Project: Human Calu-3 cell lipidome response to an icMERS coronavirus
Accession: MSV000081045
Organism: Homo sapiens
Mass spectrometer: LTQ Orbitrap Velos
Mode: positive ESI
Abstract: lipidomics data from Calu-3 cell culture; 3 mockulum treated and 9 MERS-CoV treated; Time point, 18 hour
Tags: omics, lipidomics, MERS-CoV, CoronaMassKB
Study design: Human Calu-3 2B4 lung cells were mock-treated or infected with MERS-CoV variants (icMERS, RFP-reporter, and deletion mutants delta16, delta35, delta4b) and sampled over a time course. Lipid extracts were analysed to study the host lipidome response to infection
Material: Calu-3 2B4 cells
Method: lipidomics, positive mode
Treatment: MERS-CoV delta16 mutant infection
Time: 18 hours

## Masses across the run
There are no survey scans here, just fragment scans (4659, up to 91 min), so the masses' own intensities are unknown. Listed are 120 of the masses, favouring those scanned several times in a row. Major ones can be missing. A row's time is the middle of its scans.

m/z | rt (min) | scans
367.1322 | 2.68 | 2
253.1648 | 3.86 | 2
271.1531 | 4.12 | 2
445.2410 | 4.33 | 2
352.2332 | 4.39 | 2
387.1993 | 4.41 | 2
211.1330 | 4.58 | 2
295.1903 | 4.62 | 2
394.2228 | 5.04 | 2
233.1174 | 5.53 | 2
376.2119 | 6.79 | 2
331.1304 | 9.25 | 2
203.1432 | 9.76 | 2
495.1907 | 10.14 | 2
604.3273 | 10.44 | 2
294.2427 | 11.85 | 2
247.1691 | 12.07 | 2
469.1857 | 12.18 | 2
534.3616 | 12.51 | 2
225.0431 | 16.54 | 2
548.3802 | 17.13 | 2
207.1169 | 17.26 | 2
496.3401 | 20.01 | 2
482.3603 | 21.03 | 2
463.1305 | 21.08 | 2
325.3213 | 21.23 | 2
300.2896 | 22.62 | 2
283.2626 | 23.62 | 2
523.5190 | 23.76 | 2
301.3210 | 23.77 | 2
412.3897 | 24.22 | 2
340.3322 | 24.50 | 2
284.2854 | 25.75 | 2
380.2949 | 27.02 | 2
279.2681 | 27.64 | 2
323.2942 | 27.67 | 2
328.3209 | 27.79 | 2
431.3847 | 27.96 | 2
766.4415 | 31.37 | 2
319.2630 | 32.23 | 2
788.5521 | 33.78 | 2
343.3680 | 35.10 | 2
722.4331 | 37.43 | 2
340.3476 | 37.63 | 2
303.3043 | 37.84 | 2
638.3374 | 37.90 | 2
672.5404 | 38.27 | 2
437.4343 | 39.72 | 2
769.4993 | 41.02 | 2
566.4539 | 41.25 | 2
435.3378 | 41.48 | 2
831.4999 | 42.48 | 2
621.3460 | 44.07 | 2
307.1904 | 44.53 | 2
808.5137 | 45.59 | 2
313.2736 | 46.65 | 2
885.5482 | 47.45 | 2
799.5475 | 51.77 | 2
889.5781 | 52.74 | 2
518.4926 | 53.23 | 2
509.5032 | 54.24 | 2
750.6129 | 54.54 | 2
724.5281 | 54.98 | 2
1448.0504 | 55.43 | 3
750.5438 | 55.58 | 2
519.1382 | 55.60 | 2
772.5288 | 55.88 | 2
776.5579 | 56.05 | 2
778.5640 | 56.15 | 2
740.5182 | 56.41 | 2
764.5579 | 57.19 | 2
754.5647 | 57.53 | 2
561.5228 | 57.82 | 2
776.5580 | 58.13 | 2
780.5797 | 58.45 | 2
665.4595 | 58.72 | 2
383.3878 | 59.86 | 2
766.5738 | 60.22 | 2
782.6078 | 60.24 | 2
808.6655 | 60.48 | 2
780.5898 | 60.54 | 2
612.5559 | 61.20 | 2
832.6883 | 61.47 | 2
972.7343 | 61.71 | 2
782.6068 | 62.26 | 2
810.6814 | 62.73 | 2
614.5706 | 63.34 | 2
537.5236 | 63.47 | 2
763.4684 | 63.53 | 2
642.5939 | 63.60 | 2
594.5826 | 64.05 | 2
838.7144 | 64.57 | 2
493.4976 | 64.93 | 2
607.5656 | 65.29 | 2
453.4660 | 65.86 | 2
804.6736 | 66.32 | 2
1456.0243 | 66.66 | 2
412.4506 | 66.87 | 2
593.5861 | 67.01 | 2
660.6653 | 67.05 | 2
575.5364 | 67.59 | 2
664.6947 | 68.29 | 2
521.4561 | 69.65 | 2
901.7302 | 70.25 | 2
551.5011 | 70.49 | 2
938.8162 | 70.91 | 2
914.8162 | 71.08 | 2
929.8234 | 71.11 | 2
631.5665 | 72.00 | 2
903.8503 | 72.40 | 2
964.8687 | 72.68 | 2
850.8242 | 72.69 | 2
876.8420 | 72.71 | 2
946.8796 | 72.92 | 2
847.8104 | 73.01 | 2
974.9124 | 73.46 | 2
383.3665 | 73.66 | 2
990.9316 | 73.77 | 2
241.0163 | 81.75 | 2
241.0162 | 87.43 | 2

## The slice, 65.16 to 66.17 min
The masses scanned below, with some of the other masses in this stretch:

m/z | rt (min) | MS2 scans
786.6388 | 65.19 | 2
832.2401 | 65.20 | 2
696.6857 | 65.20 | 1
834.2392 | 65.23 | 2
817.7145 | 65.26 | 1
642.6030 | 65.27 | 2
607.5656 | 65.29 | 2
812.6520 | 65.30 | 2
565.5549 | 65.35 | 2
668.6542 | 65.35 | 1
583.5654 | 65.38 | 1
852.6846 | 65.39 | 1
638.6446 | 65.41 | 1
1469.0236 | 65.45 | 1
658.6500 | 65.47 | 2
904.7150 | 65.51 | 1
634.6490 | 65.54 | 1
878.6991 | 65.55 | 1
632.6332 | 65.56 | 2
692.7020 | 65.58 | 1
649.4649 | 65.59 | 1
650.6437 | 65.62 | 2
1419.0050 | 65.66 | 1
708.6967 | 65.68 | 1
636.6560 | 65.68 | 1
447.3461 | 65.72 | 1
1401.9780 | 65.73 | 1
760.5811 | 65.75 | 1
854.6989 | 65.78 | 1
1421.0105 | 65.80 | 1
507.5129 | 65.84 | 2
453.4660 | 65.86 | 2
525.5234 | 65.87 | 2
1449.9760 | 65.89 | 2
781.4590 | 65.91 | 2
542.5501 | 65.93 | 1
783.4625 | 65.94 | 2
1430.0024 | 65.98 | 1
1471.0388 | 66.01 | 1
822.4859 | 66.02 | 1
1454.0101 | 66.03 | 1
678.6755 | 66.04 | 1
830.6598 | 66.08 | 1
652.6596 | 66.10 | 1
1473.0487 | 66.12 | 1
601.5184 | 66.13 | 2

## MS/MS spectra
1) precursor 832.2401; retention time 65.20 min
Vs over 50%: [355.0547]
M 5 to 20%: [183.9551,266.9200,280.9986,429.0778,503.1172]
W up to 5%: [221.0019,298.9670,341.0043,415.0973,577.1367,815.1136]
Reads as siloxane background ion. A better scan would help confirm this.

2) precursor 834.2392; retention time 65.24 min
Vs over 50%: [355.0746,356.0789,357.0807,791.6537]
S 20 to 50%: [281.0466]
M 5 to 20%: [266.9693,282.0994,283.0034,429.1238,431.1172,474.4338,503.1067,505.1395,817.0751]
Reads as siloxane background ion. A better scan would help confirm this.

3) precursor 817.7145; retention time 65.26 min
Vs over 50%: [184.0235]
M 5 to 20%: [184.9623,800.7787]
Tentative composition C47H98N2O6P+. A better scan would help confirm this.

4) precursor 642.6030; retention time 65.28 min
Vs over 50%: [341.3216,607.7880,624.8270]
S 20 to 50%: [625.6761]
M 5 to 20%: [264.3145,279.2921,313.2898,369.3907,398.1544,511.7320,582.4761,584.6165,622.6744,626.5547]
Tentative composition C39H80NO5+.

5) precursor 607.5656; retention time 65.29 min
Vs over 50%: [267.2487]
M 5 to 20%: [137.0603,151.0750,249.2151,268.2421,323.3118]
Tentative composition C39H75O4+.

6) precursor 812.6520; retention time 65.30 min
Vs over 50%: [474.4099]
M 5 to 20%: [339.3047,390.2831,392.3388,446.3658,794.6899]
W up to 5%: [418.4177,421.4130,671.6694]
Ion formula C47H91NO7P+; adduct and structure open. A better scan would help confirm this.

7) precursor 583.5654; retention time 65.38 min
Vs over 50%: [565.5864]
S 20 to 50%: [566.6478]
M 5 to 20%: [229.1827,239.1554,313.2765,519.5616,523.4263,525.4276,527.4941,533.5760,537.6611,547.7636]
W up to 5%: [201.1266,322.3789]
Tentative composition C37H75O4+. A better scan would help confirm this.

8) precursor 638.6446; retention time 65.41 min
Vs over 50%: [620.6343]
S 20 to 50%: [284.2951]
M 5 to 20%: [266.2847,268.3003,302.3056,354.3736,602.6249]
Likely the lipid Cer 41:0;O2 (C41H83NO3, [M+H]+).
Assigned peaks:
  266.2847 C18H36N+
  268.3003 C18H38N+
  284.2951 C18H38NO+
  302.3056 C18H40NO2+
  354.3736 C23H48NO+
  602.6249 C41H80NO+ loss of 2 H2O
  620.6343 C41H82NO2+ loss of H2O

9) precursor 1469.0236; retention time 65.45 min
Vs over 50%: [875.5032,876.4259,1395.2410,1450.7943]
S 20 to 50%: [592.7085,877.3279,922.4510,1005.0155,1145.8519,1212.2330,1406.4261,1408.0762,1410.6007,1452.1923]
Tentative composition C81H148NO17P2+. A better scan would help confirm this. Much of the strong signal is not assigned to this ion.

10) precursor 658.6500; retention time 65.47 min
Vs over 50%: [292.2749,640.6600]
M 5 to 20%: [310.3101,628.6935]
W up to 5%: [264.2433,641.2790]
Ion formula C44H84NO2+; adduct and structure open. A better scan would help confirm this. Much of the strong signal is not assigned to this ion.

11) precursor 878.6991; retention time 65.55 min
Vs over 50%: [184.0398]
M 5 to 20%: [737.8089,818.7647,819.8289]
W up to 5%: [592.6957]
Tentative composition C52H97NO7P+. A better scan would help confirm this.
Assigned peaks:
  184.0398 C11H6NO2+

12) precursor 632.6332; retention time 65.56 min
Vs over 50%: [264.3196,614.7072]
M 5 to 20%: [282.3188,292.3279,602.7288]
Ion formula C42H82NO2+; adduct and structure open. A better scan would help confirm this. Much of the strong signal is not assigned to this ion.

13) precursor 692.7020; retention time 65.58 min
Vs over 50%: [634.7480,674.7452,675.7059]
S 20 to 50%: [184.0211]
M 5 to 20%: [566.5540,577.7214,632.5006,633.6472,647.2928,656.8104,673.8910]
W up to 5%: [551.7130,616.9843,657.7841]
Reads as inorganic or metal-containing ion.

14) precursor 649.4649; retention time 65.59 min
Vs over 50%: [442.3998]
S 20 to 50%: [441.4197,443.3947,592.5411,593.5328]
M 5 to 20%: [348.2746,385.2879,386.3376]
Tentative composition C42H64O3P+. The selected precursor is its M+2 isotope peak.

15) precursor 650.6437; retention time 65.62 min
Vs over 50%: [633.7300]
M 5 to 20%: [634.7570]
Tentative composition C42H84NO3+. Much of the strong signal is not assigned to this ion.

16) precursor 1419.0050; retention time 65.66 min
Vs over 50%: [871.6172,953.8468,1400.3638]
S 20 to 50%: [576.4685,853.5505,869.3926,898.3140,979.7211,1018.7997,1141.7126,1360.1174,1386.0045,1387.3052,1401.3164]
Tentative composition C77H146NO17P2+. A better scan would help confirm this. Much of the strong signal is not assigned to this ion.

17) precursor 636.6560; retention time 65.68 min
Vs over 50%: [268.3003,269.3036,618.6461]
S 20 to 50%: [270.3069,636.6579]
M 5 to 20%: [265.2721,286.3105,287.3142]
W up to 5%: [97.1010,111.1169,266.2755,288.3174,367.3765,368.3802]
Tentative composition C42H84NO2+. The selected precursor is its M+2 isotope peak.

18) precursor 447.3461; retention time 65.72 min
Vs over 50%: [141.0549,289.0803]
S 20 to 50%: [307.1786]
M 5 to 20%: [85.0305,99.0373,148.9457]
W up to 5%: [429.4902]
Tentative composition C28H47O4+. A better scan would help confirm this. Much of the strong signal is not assigned to this ion.

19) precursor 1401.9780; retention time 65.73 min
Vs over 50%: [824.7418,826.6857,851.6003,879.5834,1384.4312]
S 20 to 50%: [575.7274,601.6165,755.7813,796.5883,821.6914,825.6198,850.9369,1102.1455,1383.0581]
Tentative composition C77H143O17P2+. This ion alone may not settle the call. Much of the strong signal is not assigned to this ion.

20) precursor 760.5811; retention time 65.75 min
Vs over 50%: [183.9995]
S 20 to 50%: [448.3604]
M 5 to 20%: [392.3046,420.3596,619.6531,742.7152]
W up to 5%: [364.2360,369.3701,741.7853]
Tentative composition C42H83NO8P+. A better scan would help confirm this.

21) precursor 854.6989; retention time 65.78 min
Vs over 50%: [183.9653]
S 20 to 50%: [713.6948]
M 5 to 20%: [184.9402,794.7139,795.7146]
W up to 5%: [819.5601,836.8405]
Tentative composition C50H97NO7P+. A better scan would help confirm this.

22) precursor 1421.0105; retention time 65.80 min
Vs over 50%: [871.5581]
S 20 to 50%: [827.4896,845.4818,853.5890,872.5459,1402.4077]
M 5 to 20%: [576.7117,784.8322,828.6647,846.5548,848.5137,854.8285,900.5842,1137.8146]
Tentative composition C77H146NO17P2+. The selected precursor is its M+2 isotope peak.

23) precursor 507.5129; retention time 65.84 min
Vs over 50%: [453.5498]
Tentative composition C34H67O2+. A better scan would help confirm this. Much of the strong signal is not assigned to this ion.

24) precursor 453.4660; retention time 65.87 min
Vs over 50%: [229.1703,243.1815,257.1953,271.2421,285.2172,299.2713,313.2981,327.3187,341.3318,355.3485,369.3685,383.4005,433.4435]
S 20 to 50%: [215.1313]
Tentative composition C30H61O2+. Much of the strong signal is not assigned to this ion.

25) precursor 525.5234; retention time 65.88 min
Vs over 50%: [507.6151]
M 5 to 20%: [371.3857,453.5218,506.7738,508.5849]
Reads as inorganic or metal-containing ion.

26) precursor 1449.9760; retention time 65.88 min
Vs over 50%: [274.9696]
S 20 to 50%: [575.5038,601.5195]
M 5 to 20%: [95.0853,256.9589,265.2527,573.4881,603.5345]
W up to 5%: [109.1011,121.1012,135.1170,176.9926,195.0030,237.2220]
Tentative composition C79H144NaO17P2+.
Assigned peaks:
  95.0853 C7H11+
  176.9926 C3H7NaO5P+
  256.9589 C3H8NaO8P2+
  265.2527 C18H33O+
  274.9696 C3H10NaO9P2+

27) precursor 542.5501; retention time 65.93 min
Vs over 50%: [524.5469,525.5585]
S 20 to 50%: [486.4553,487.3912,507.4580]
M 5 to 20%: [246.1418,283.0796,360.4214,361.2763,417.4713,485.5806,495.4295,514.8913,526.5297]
Tentative composition C34H72NO3+. A better scan would help confirm this. Much of the strong signal is not assigned to this ion.

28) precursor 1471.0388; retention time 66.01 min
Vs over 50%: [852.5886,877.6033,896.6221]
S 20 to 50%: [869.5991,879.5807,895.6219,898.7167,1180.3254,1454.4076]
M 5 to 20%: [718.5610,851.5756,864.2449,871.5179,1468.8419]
Tentative composition C81H150NO17P2+. Much of the strong signal is not assigned to this ion.

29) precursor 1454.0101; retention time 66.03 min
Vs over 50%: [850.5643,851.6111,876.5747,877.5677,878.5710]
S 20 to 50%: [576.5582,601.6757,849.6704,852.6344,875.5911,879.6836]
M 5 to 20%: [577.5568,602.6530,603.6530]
Tentative composition C81H147O17P2+. This ion alone may not settle the call. Much of the strong signal is not assigned to this ion.

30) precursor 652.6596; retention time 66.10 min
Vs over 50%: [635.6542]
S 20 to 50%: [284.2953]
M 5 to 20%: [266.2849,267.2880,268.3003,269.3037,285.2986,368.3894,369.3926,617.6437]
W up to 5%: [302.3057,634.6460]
Ion formula C42H86NO3+; adduct and structure open.

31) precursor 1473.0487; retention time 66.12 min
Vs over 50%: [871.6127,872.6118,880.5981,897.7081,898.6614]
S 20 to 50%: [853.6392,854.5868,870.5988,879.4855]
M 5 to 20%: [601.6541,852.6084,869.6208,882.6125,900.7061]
Tentative composition C81H152NO17P2+. A better scan would help confirm this. Much of the strong signal is not assigned to this ion.

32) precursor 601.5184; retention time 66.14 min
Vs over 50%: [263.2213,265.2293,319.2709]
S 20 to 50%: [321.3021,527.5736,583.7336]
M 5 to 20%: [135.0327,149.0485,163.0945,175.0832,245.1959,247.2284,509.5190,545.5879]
Tentative composition C39H69O4+. A better scan would help confirm this.

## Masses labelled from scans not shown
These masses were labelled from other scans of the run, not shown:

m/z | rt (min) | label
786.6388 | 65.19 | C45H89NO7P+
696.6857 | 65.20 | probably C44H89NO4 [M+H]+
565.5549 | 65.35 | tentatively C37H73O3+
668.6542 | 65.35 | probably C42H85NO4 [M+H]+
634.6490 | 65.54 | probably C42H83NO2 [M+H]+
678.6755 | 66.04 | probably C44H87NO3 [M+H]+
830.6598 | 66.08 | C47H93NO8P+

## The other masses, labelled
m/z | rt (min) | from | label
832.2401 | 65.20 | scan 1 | probably a siloxane background ion
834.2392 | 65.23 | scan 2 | probably a siloxane background ion
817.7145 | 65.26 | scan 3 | tentatively C47H98N2O6P+
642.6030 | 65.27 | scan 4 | tentatively C39H80NO5+
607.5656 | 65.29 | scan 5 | tentatively C39H75O4+
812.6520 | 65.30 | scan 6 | probably C47H91NO7P+
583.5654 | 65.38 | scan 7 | tentatively C37H75O4+
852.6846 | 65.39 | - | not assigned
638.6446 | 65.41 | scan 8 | likely Cer 41:0;O2, C41H83NO3 [M+H]+
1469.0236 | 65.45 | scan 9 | tentatively C81H148NO17P2+ (the spectrum may be mixed)
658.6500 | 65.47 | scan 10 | probably C44H84NO2+ (the spectrum may be mixed)
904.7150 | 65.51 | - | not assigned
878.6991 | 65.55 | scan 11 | tentatively C52H97NO7P+
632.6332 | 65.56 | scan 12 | probably C42H82NO2+ (the spectrum may be mixed)
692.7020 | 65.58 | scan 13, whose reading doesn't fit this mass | not assigned
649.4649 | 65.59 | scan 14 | perhaps an isotope peak of C42H64O3P+
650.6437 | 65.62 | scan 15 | tentatively C42H84NO3+ (the spectrum may be mixed)
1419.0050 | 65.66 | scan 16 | tentatively C77H146NO17P2+ (the spectrum may be mixed)
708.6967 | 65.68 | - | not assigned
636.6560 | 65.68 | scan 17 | perhaps an isotope peak of C42H84NO2+
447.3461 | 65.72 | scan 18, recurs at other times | tentatively C28H47O4+ (the spectrum may be mixed) (perhaps background, or a peak's tail)
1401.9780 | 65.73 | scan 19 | tentatively C77H143O17P2+ (the spectrum may be mixed)
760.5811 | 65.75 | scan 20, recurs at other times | tentatively C42H83NO8P+ (perhaps background, or a peak's tail)
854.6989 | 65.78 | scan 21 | tentatively C50H97NO7P+
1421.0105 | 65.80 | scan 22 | perhaps an isotope peak of C77H146NO17P2+
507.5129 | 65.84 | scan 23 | tentatively C34H67O2+ (the spectrum may be mixed)
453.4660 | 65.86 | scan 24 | tentatively C30H61O2+ (the spectrum may be mixed)
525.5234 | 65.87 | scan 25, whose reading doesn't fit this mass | not assigned
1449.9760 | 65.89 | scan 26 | tentatively C79H144NaO17P2+
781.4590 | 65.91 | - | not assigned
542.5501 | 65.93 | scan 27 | tentatively C34H72NO3+ (the spectrum may be mixed)
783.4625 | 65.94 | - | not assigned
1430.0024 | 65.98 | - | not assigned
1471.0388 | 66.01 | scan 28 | tentatively C81H150NO17P2+ (the spectrum may be mixed)
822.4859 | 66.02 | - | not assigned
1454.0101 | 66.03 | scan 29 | tentatively C81H147O17P2+ (the spectrum may be mixed)
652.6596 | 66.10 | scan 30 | probably C42H86NO3+
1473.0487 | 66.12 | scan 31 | tentatively C81H152NO17P2+ (the spectrum may be mixed)
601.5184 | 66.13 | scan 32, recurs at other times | tentatively C39H69O4+ (perhaps background, or a peak's tail)